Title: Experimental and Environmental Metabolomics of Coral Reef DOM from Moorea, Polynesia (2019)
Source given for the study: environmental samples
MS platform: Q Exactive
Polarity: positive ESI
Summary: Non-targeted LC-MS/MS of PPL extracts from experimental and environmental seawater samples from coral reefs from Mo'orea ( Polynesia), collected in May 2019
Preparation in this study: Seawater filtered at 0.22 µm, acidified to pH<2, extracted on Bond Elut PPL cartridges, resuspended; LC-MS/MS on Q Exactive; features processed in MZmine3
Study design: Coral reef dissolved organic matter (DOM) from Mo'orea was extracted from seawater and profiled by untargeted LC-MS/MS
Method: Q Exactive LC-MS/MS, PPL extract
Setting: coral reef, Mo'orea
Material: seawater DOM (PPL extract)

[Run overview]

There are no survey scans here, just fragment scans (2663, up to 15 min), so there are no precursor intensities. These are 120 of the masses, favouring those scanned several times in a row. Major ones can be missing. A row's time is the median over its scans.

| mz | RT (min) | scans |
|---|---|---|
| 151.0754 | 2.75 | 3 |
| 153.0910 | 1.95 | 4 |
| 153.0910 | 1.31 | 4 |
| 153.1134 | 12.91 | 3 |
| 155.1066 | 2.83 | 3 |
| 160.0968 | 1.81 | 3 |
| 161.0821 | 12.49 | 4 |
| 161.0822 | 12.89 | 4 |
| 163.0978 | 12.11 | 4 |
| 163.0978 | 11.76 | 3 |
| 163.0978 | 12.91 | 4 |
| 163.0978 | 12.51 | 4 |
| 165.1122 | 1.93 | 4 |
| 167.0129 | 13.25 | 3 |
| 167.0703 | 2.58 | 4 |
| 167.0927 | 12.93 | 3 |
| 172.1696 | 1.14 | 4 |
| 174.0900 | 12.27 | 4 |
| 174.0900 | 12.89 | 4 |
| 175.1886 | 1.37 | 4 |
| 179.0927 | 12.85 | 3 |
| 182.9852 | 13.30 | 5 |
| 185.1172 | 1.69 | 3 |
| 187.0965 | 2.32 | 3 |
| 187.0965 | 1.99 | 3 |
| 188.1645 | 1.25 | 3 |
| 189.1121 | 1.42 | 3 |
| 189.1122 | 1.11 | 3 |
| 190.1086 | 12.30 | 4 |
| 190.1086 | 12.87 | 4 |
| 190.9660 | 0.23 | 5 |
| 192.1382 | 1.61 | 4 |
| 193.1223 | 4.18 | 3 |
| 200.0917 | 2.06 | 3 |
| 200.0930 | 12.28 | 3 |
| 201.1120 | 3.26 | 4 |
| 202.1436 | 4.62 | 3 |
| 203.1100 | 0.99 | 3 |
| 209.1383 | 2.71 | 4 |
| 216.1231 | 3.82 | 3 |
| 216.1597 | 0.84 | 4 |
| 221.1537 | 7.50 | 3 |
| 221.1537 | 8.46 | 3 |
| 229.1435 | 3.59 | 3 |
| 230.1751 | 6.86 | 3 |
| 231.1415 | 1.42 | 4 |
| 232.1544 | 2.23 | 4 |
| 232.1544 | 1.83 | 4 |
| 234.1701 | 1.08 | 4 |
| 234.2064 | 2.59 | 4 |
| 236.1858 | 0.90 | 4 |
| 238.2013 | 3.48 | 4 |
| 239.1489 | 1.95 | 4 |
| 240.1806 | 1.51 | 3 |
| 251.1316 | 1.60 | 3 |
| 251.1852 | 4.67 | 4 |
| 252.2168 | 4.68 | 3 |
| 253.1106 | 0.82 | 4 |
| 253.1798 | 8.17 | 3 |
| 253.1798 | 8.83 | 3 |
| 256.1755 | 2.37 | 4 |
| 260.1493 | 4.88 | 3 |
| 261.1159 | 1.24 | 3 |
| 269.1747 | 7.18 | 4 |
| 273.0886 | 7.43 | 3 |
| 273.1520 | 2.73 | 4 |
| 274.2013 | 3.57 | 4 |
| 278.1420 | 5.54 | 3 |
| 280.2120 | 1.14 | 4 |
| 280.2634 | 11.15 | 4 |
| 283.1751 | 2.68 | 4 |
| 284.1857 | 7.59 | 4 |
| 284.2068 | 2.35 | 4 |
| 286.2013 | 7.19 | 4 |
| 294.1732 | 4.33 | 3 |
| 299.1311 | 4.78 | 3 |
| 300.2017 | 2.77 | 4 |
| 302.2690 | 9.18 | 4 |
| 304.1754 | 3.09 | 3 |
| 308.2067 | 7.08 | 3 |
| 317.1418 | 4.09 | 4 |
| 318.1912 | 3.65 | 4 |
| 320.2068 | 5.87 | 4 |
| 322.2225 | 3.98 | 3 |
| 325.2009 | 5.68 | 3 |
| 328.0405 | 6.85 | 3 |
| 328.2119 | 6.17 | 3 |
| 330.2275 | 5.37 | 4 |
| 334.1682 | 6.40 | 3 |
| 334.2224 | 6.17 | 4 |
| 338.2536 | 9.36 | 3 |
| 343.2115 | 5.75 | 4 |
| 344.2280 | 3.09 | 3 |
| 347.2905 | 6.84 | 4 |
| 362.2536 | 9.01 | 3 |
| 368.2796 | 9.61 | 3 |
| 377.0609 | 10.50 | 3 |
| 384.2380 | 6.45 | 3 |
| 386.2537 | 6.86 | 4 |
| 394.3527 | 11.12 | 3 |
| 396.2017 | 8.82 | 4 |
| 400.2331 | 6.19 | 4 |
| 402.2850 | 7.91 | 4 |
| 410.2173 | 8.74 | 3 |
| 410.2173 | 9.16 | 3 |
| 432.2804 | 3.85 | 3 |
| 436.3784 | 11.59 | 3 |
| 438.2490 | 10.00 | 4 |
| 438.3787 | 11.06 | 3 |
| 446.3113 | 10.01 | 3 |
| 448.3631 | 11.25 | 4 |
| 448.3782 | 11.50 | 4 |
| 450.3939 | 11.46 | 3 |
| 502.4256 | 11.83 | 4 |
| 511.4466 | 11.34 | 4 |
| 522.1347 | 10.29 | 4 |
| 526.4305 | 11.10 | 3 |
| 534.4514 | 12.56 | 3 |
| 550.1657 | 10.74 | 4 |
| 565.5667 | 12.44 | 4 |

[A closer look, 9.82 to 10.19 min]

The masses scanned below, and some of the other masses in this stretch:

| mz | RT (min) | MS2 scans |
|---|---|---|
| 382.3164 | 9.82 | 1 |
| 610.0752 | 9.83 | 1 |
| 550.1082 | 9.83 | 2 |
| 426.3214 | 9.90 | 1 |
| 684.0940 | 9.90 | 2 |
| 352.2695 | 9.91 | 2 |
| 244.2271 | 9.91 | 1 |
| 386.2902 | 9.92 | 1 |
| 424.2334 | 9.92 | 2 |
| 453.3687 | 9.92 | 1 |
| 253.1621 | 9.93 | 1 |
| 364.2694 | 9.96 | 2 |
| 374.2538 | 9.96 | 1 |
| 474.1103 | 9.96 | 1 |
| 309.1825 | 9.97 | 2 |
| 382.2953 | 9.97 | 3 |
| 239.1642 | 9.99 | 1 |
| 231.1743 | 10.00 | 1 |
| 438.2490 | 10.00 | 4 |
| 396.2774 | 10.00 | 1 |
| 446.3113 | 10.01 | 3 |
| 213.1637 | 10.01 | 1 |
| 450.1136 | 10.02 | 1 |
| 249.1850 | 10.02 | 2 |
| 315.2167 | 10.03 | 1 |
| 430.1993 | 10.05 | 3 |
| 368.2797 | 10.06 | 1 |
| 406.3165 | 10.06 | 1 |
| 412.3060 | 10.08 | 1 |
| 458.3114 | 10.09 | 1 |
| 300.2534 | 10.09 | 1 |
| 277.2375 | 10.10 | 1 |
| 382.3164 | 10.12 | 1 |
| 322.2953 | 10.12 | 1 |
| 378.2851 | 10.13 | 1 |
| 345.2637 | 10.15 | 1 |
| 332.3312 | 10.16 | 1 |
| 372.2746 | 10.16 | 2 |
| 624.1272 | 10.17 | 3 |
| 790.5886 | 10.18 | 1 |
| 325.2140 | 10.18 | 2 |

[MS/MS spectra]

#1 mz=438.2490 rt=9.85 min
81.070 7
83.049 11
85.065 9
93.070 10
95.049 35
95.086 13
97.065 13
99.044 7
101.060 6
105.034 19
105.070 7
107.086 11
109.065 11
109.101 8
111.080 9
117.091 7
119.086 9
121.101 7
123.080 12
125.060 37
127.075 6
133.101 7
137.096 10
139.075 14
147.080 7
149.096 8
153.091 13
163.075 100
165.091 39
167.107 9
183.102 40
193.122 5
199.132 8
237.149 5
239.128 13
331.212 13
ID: C23H36NO7+; most likely C23H32O7 as [M+NH4]+. No structure assigned.
Assigned peaks: 331.212 = C17H31O6+; 239.128 = C13H19O4+; 237.149 = C14H21O3+; 199.132 = C11H19O3+; 193.122 = C12H17O2+; 183.102 = C10H15O3+; 167.107 = C10H15O2+; 165.091 = C10H13O2+; 163.075 = C10H11O2+; 153.091 = C9H13O2+; 149.096 = C10H13O+; 147.080 = C10H11O+; 139.075 = C8H11O2+; 137.096 = C9H13O+; 127.075 = C7H11O2+; 125.060 = C7H9O2+; 119.086 = C9H11+; 117.091 = C6H13O2+; 111.080 = C7H11O+; 109.101 = C8H13+; 109.065 = C7H9O+; 107.086 = C8H11+; 105.070 = C8H9+; 105.034 = C7H5O+; 101.060 = C5H9O2+; 99.044 = C5H7O2+; 97.065 = C6H9O+; 95.086 = C7H11+; 95.049 = C6H7O+; 93.070 = C7H9+; 85.065 = C5H9O+; 83.049 = C5H7O+; 81.070 = C6H9+

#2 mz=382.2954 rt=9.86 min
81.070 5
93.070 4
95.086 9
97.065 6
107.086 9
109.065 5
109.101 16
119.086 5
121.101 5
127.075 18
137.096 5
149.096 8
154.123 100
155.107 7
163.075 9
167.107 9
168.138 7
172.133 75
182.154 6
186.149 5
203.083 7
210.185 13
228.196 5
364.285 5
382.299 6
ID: The ion is C22H40NO4+.
Assigned peaks: 382.299 = C22H40NO4+ (precursor); 364.285 = C22H38NO3+ (H2O lost); 228.196 = C13H26NO2+; 210.185 = C13H24NO+; 186.149 = C10H20NO2+; 182.154 = C11H20NO+; 172.133 = C9H18NO2+; 168.138 = C10H18NO+; 167.107 = C10H15O2+; 163.075 = C10H11O2+; 155.107 = C9H15O2+; 154.123 = C9H16NO+; 149.096 = C10H13O+; 137.096 = C9H13O+; 127.075 = C7H11O2+; 119.086 = C9H11+; 109.101 = C8H13+; 109.065 = C7H9O+; 107.086 = C8H11+; 97.065 = C6H9O+; 95.086 = C7H11+; 93.070 = C7H9+; 81.070 = C6H9+

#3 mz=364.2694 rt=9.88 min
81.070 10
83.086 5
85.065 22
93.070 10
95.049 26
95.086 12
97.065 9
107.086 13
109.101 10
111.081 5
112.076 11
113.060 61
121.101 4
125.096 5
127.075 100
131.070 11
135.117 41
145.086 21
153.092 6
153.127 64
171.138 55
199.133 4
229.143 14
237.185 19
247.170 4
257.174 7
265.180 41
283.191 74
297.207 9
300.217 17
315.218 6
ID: C18H38NO6+; most likely C18H34O6 as [M+NH4]+. No structure assigned.
Assigned peaks: 300.217 = C16H30NO4+; 283.191 = C16H27O4+; 265.180 = C16H25O3+; 247.170 = C16H23O2+; 237.185 = C15H25O2+; 199.133 = C11H19O3+; 171.138 = C10H19O2+; 153.127 = C10H17O+; 153.092 = C9H13O2+; 145.086 = C7H13O3+; 135.117 = C10H15+; 131.070 = C6H11O3+; 127.075 = C7H11O2+; 125.096 = C8H13O+; 113.060 = C6H9O2+; 111.081 = C7H11O+; 109.101 = C8H13+; 107.086 = C8H11+; 97.065 = C6H9O+; 95.086 = C7H11+; 95.049 = C6H7O+; 93.070 = C7H9+; 85.065 = C5H9O+; 83.086 = C6H11+; 81.070 = C6H9+

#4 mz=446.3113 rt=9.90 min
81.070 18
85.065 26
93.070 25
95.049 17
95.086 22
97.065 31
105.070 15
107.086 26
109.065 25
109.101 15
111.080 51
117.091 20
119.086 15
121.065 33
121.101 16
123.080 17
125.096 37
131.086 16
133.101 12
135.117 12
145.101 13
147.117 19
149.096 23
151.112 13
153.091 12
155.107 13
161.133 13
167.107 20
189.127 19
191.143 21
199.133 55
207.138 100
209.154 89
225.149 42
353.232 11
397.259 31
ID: C23H44NO7+; most likely C23H40O7 as [M+NH4]+. No structure assigned.
Assigned peaks: 397.259 = C22H37O6+; 353.232 = C20H33O5+; 225.149 = C13H21O3+; 209.154 = C13H21O2+; 207.138 = C13H19O2+; 199.133 = C11H19O3+; 191.143 = C13H19O+; 189.127 = C13H17O+; 167.107 = C10H15O2+; 161.133 = C12H17+; 155.107 = C9H15O2+; 153.091 = C9H13O2+; 151.112 = C10H15O+; 149.096 = C10H13O+; 147.117 = C11H15+; 145.101 = C11H13+; 135.117 = C10H15+; 131.086 = C10H11+; 125.096 = C8H13O+; 121.065 = C8H9O+; 119.086 = C9H11+; 117.091 = C6H13O2+; 111.080 = C7H11O+; 109.101 = C8H13+; 109.065 = C7H9O+; 107.086 = C8H11+; 105.070 = C8H9+; 97.065 = C6H9O+; 95.086 = C7H11+; 95.049 = C6H7O+; 93.070 = C7H9+; 85.065 = C5H9O+; 81.070 = C6H9+

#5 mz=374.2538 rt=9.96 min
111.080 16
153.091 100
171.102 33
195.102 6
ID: C19H36NO6+; most likely C19H32O6 as [M+NH4]+. No structure assigned.
Assigned peaks: 195.102 = C11H15O3+; 171.102 = C9H15O3+; 153.091 = C9H13O2+; 111.080 = C7H11O+

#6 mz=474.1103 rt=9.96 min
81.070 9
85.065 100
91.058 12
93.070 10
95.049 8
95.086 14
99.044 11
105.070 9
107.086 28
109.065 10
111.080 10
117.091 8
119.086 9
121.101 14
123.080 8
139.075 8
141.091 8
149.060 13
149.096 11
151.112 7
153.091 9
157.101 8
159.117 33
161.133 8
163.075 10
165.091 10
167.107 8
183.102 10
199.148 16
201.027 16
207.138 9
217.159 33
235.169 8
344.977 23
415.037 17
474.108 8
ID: Mass differences fit C3H9N to 415.037. Small ions: 167.107 C10H15O2+, 165.091 C10H13O2+, 161.133 C12H17+, 159.117 C12H15+, 157.101 C12H13+, 153.091 C9H13O2+, 151.112 C10H15O+, 149.096 C10H13O+, 141.091 C8H13O2+, 139.075 C8H11O2+, 119.086 C9H11+, 117.091 C6H13O2+, 111.080 C7H11O+, 109.065 C7H9O+, 107.086 C8H11+, 105.070 C8H9+, 99.044 C5H7O2+, 95.086 C7H11+, 95.049 C6H7O+, 93.070 C7H9+, 85.065 C5H9O+, 81.070 C6H9+. Tentative formulas, best first: C16H28NO11S2+ 0.48. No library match.

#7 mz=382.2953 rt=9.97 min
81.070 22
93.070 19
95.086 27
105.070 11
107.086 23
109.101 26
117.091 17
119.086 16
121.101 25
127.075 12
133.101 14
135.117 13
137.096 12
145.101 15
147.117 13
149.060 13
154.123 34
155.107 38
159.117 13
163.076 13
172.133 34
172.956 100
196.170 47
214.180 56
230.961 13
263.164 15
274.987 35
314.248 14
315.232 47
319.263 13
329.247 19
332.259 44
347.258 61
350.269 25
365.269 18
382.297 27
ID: The ion is C22H40NO4+.
Assigned peaks: 382.297 = C22H40NO4+ (precursor); 365.269 = C22H37O4+ (NH3 lost); 350.269 = C21H36NO3+ (CH4O lost); 347.258 = C22H35O3+ (H2O + NH3 lost); 332.259 = C21H34NO2+; 329.247 = C22H33O2+ (2 H2O + NH3 lost); 319.263 = C21H35O2+ (CH5NO2 lost); 315.232 = C21H31O2+; 314.248 = C21H32NO+; 214.180 = C12H24NO2+; 196.170 = C12H22NO+; 172.133 = C9H18NO2+; 163.076 = C10H11O2+; 159.117 = C12H15+; 155.107 = C9H15O2+; 154.123 = C9H16NO+; 149.060 = C9H9O2+; 147.117 = C11H15+; 145.101 = C11H13+; 137.096 = C9H13O+; 135.117 = C10H15+; 127.075 = C7H11O2+; 119.086 = C9H11+; 117.091 = C6H13O2+; 109.101 = C8H13+; 107.086 = C8H11+; 105.070 = C8H9+; 95.086 = C7H11+; 93.070 = C7H9+; 81.070 = C6H9+

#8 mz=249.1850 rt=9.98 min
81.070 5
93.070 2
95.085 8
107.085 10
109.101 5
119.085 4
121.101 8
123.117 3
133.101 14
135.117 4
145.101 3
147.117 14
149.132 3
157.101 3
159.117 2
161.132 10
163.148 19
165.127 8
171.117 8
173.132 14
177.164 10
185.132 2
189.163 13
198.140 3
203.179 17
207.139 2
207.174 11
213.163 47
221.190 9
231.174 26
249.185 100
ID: The ion is C16H25O2+.
Assigned peaks: 249.185 = C16H25O2+ (precursor); 231.174 = C16H23O+ (H2O lost); 221.190 = C15H25O+ (CO lost); 213.163 = C16H21+ (2 H2O lost); 207.174 = C14H23O+ (C2H2O lost); 203.179 = C15H23+ (CH2O2 lost); 189.163 = C14H21+ (C2H4O2 lost); 185.132 = C14H17+; 177.164 = C13H21+ (C3H4O2 lost); 173.132 = C13H17+ (C3H8O2 lost); 171.117 = C13H15+; 165.127 = C11H17O+ (C5H8O lost); 163.148 = C12H19+ (C4H6O2 lost); 161.132 = C12H17+ (C4H8O2 lost); 159.117 = C12H15+ (C4H10O2 lost); 149.132 = C11H17+; 147.117 = C11H15+; 145.101 = C11H13+; 135.117 = C10H15+; 123.117 = C9H15+; 119.085 = C9H11+; 109.101 = C8H13+; 107.085 = C8H11+; 95.085 = C7H11+; 93.070 = C7H9+; 81.070 = C6H9+

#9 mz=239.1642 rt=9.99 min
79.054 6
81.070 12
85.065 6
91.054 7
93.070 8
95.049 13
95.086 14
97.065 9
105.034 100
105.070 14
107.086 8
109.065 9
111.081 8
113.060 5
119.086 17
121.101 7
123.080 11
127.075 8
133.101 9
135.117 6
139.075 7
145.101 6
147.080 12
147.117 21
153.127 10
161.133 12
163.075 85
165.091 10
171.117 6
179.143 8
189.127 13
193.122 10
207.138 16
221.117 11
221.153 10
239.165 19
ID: C14H23O3+; most likely C14H22O3 as [M+H]+. No structure assigned.
Assigned peaks: 239.165 = C14H23O3+ (precursor); 221.153 = C14H21O2+ (H2O lost); 207.138 = C13H19O2+ (CH4O lost); 193.122 = C12H17O2+ (C2H6O lost); 189.127 = C13H17O+; 179.143 = C12H19O+ (C2H4O2 lost); 171.117 = C13H15+; 165.091 = C10H13O2+ (C4H10O lost); 161.133 = C12H17+ (C2H6O3 lost); 153.127 = C10H17O+ (C4H6O2 lost); 147.117 = C11H15+ (C3H8O3 lost); 145.101 = C11H13+; 139.075 = C8H11O2+; 135.117 = C10H15+; 127.075 = C7H11O2+; 119.086 = C9H11+; 113.060 = C6H9O2+; 111.081 = C7H11O+; 109.065 = C7H9O+; 107.086 = C8H11+; 105.070 = C8H9+; 105.034 = C7H5O+; 97.065 = C6H9O+; 95.086 = C7H11+; 95.049 = C6H7O+; 93.070 = C7H9+; 91.054 = C7H7+; 85.065 = C5H9O+; 81.070 = C6H9+; 79.054 = C6H7+

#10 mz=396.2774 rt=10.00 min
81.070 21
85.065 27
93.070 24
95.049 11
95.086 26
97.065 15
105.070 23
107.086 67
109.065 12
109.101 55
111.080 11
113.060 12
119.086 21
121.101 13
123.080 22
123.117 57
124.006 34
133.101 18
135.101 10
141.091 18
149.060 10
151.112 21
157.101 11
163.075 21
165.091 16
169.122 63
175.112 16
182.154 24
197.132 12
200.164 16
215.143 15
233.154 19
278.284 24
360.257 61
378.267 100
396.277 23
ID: C19H42NO5S+; most likely C19H41NO5S as [M+H]+. No structure assigned.
Assigned peaks: 396.277 = C19H42NO5S+ (precursor); 378.267 = C19H40NO4S+ (H2O lost); 360.257 = C19H38NO3S+ (2 H2O lost); 215.143 = C15H19O+; 200.164 = C11H22NO2+; 197.132 = C15H17+; 182.154 = C11H20NO+; 175.112 = C12H15O+; 169.122 = C10H17O2+; 165.091 = C10H13O2+; 163.075 = C10H11O2+; 157.101 = C12H13+; 151.112 = C10H15O+; 149.060 = C9H9O2+; 141.091 = C8H13O2+; 135.101 = C6H15O3+; 124.006 = C2H6NO3S+; 123.117 = C9H15+; 119.086 = C9H11+; 113.060 = C6H9O2+; 111.080 = C7H11O+; 109.101 = C8H13+; 109.065 = C7H9O+; 107.086 = C8H11+; 105.070 = C8H9+; 97.065 = C6H9O+; 95.086 = C7H11+; 95.049 = C6H7O+; 93.070 = C7H9+; 85.065 = C5H9O+; 81.070 = C6H9+

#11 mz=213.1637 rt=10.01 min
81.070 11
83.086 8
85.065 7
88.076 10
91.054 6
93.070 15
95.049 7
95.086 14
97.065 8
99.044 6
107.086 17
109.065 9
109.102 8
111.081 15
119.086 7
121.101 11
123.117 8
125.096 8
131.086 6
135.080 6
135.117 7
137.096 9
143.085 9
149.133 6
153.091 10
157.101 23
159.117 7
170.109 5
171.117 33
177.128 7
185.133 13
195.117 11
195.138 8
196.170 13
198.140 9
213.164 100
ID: The ion is C16H21+.
Assigned peaks: 213.164 = C16H21+ (precursor); 198.140 = C15H18+•; 185.133 = C14H17+ (C2H4 lost); 171.117 = C13H15+ (C3H6 lost); 170.109 = C13H14+•; 159.117 = C12H15+ (C4H6 lost); 157.101 = C12H13+ (C4H8 lost); 149.133 = C11H17+ (C5H4 lost); 143.085 = C11H11+ (C5H10 lost); 135.117 = C10H15+ (C6H6 lost); 131.086 = C10H11+ (C6H10 lost); 123.117 = C9H15+ (C7H6 lost); 119.086 = C9H11+ (C7H10 lost); 109.102 = C8H13+; 107.086 = C8H11+; 95.086 = C7H11+; 93.070 = C7H9+; 91.054 = C7H7+; 83.086 = C6H11+; 81.070 = C6H9+

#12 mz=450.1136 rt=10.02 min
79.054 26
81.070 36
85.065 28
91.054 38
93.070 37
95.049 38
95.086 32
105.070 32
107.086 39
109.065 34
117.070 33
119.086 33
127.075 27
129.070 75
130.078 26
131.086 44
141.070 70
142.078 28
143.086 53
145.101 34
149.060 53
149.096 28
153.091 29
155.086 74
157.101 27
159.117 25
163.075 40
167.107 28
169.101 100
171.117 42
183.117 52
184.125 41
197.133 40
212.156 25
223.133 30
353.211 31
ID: Tentative formulas, best first: C28H17FNO4+ 0.51. Top candidate: [M+H]+ of C28H16FNO4. If C28H17FNO4+: peaks explained: 141.070 C11H9+, 129.070 C10H9+, 95.049 C6H7O+, 91.054 C7H7+. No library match.

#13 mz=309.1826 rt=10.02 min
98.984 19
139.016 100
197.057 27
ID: The ion is C19H26NaO2+. This ion alone may not settle the call.
Assigned peaks: 197.057 = C11H10NaO2+

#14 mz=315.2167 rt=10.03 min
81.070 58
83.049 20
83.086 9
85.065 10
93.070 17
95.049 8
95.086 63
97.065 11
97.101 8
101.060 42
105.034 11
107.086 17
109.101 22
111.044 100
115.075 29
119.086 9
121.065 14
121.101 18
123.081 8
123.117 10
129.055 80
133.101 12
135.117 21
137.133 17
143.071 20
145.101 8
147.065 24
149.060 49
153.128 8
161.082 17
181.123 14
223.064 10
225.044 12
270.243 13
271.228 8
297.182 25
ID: C17H31O5+; most likely C17H30O5 as [M+H]+. No structure assigned.
Assigned peaks: 181.123 = C11H17O2+; 161.082 = C7H13O4+; 153.128 = C10H17O+; 149.060 = C9H9O2+; 147.065 = C6H11O4+; 145.101 = C11H13+; 143.071 = C7H11O3+; 137.133 = C10H17+; 135.117 = C10H15+; 129.055 = C6H9O3+; 123.117 = C9H15+; 121.065 = C8H9O+; 119.086 = C9H11+; 115.075 = C6H11O2+; 111.044 = C6H7O2+; 109.101 = C8H13+; 107.086 = C8H11+; 105.034 = C7H5O+; 101.060 = C5H9O2+; 97.101 = C7H13+; 97.065 = C6H9O+; 95.086 = C7H11+; 95.049 = C6H7O+; 93.070 = C7H9+; 85.065 = C5H9O+; 83.086 = C6H11+; 83.049 = C5H7O+; 81.070 = C6H9+

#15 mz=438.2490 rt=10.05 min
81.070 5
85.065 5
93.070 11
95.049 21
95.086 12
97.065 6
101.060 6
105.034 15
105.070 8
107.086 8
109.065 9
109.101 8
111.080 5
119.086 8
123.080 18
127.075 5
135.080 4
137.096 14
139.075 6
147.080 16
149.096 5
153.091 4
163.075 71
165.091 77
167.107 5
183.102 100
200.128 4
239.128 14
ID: C23H36NO7+; most likely C23H32O7 as [M+NH4]+. No structure assigned.
Assigned peaks: 239.128 = C13H19O4+; 200.128 = C10H18NO3+; 183.102 = C10H15O3+; 167.107 = C10H15O2+; 165.091 = C10H13O2+; 163.075 = C10H11O2+; 153.091 = C9H13O2+; 149.096 = C10H13O+; 147.080 = C10H11O+; 139.075 = C8H11O2+; 137.096 = C9H13O+; 135.080 = C9H11O+; 127.075 = C7H11O2+; 119.086 = C9H11+; 111.080 = C7H11O+; 109.101 = C8H13+; 109.065 = C7H9O+; 107.086 = C8H11+; 105.070 = C8H9+; 105.034 = C7H5O+; 101.060 = C5H9O2+; 97.065 = C6H9O+; 95.086 = C7H11+; 95.049 = C6H7O+; 93.070 = C7H9+; 85.065 = C5H9O+; 81.070 = C6H9+

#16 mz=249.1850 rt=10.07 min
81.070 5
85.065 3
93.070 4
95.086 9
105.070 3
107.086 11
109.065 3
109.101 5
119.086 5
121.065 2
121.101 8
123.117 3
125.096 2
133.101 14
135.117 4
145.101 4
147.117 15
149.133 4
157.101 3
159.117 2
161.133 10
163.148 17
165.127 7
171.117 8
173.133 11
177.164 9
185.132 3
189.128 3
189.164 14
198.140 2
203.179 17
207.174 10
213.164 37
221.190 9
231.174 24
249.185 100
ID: The ion is C16H25O2+.
Assigned peaks: 249.185 = C16H25O2+ (precursor); 231.174 = C16H23O+ (H2O lost); 221.190 = C15H25O+ (CO lost); 213.164 = C16H21+ (2 H2O lost); 207.174 = C14H23O+ (C2H2O lost); 203.179 = C15H23+ (CH2O2 lost); 189.164 = C14H21+ (C2H4O2 lost); 189.128 = C13H17O+ (C3H8O lost); 185.132 = C14H17+; 177.164 = C13H21+ (C3H4O2 lost); 173.133 = C13H17+ (C3H8O2 lost); 171.117 = C13H15+; 165.127 = C11H17O+ (C5H8O lost); 163.148 = C12H19+ (C4H6O2 lost); 161.133 = C12H17+ (C4H8O2 lost); 159.117 = C12H15+ (C4H10O2 lost); 149.133 = C11H17+; 147.117 = C11H15+; 145.101 = C11H13+; 135.117 = C10H15+; 125.096 = C8H13O+; 123.117 = C9H15+; 121.065 = C8H9O+; 119.086 = C9H11+; 109.101 = C8H13+; 109.065 = C7H9O+; 107.086 = C8H11+; 105.070 = C8H9+; 95.086 = C7H11+; 93.070 = C7H9+; 85.065 = C5H9O+; 81.070 = C6H9+

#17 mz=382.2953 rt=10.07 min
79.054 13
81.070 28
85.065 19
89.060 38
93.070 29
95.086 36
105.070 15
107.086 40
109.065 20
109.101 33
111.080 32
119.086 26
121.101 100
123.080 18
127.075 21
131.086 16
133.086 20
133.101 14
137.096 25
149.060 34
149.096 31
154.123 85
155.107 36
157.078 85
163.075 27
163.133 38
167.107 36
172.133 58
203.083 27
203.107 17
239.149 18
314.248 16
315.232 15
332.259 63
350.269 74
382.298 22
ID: The ion is C22H40NO4+.
Assigned peaks: 382.298 = C22H40NO4+ (precursor); 350.269 = C21H36NO3+ (CH4O lost); 332.259 = C21H34NO2+; 315.232 = C21H31O2+; 314.248 = C21H32NO+; 203.107 = C13H15O2+; 172.133 = C9H18NO2+; 167.107 = C10H15O2+; 163.133 = C8H19O3+; 163.075 = C10H11O2+; 155.107 = C9H15O2+; 154.123 = C9H16NO+; 149.096 = C10H13O+; 149.060 = C9H9O2+; 137.096 = C9H13O+; 131.086 = C10H11+; 127.075 = C7H11O2+; 119.086 = C9H11+; 111.080 = C7H11O+; 109.101 = C8H13+; 109.065 = C7H9O+; 107.086 = C8H11+; 105.070 = C8H9+; 95.086 = C7H11+; 93.070 = C7H9+; 85.065 = C5H9O+; 81.070 = C6H9+; 79.054 = C6H7+

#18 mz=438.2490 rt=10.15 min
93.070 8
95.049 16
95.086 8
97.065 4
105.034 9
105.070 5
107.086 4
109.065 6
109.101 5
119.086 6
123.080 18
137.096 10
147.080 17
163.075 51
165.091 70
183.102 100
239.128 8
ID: C23H36NO7+; most likely C23H32O7 as [M+NH4]+. No structure assigned.
Assigned peaks: 239.128 = C13H19O4+; 183.102 = C10H15O3+; 165.091 = C10H13O2+; 163.075 = C10H11O2+; 147.080 = C10H11O+; 137.096 = C9H13O+; 119.086 = C9H11+; 109.101 = C8H13+; 109.065 = C7H9O+; 107.086 = C8H11+; 105.070 = C8H9+; 105.034 = C7H5O+; 97.065 = C6H9O+; 95.086 = C7H11+; 95.049 = C6H7O+; 93.070 = C7H9+

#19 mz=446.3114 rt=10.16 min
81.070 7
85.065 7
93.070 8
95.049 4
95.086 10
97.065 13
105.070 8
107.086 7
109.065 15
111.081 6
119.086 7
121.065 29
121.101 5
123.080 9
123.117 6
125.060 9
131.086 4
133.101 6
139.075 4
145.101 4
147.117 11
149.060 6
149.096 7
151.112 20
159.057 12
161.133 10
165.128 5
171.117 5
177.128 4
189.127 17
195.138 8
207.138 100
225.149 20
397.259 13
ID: C23H44NO7+; most likely C23H40O7 as [M+NH4]+. No structure assigned.
Assigned peaks: 397.259 = C22H37O6+; 225.149 = C13H21O3+; 207.138 = C13H19O2+; 195.138 = C12H19O2+; 189.127 = C13H17O+; 177.128 = C12H17O+; 171.117 = C13H15+; 165.128 = C11H17O+; 161.133 = C12H17+; 151.112 = C10H15O+; 149.096 = C10H13O+; 149.060 = C9H9O2+; 147.117 = C11H15+; 145.101 = C11H13+; 139.075 = C8H11O2+; 131.086 = C10H11+; 125.060 = C7H9O2+; 123.117 = C9H15+; 121.065 = C8H9O+; 119.086 = C9H11+; 111.081 = C7H11O+; 109.065 = C7H9O+; 107.086 = C8H11+; 105.070 = C8H9+; 97.065 = C6H9O+; 95.086 = C7H11+; 95.049 = C6H7O+; 93.070 = C7H9+; 85.065 = C5H9O+; 81.070 = C6H9+

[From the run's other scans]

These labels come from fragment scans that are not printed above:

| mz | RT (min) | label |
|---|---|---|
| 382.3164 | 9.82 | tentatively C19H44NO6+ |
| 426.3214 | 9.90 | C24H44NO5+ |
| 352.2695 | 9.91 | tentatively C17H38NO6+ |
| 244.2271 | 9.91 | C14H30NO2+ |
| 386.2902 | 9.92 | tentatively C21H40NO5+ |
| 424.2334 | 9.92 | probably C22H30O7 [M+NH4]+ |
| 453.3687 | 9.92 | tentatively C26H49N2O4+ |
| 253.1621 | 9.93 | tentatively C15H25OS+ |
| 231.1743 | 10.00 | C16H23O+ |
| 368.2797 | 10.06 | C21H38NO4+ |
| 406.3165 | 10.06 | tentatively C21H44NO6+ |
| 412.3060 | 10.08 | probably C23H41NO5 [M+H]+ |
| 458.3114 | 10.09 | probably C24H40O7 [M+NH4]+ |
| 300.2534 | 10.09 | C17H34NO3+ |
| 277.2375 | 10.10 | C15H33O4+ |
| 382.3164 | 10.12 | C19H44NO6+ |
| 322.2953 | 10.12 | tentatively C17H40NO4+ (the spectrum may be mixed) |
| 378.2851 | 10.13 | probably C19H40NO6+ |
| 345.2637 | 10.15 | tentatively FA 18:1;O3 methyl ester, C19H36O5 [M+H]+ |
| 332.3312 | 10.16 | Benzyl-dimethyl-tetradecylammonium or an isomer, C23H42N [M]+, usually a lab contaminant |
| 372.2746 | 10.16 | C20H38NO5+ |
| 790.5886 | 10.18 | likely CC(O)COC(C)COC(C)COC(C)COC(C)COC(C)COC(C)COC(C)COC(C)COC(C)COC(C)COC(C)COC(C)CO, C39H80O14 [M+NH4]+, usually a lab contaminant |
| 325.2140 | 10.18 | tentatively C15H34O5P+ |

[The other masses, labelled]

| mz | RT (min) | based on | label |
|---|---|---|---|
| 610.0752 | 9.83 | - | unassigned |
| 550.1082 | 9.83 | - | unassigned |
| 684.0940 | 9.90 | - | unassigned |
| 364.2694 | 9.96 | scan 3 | probably C18H34O6 [M+NH4]+ |
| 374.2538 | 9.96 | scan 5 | probably C19H32O6 [M+NH4]+ |
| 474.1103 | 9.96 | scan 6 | unassigned |
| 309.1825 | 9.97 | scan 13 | probably C19H26NaO2+ |
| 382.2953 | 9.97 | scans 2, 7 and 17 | C22H40NO4+ |
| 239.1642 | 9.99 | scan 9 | probably C14H22O3 [M+H]+ |
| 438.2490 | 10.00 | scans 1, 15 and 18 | probably C23H32O7 [M+NH4]+ |
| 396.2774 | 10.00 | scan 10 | probably C19H41NO5S [M+H]+ |
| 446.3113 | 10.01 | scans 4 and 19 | probably C23H40O7 [M+NH4]+ |
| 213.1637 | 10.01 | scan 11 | C16H21+ |
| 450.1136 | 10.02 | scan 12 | unassigned |
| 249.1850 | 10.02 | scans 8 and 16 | C16H25O2+ |
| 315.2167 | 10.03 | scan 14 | probably C17H30O5 [M+H]+ |
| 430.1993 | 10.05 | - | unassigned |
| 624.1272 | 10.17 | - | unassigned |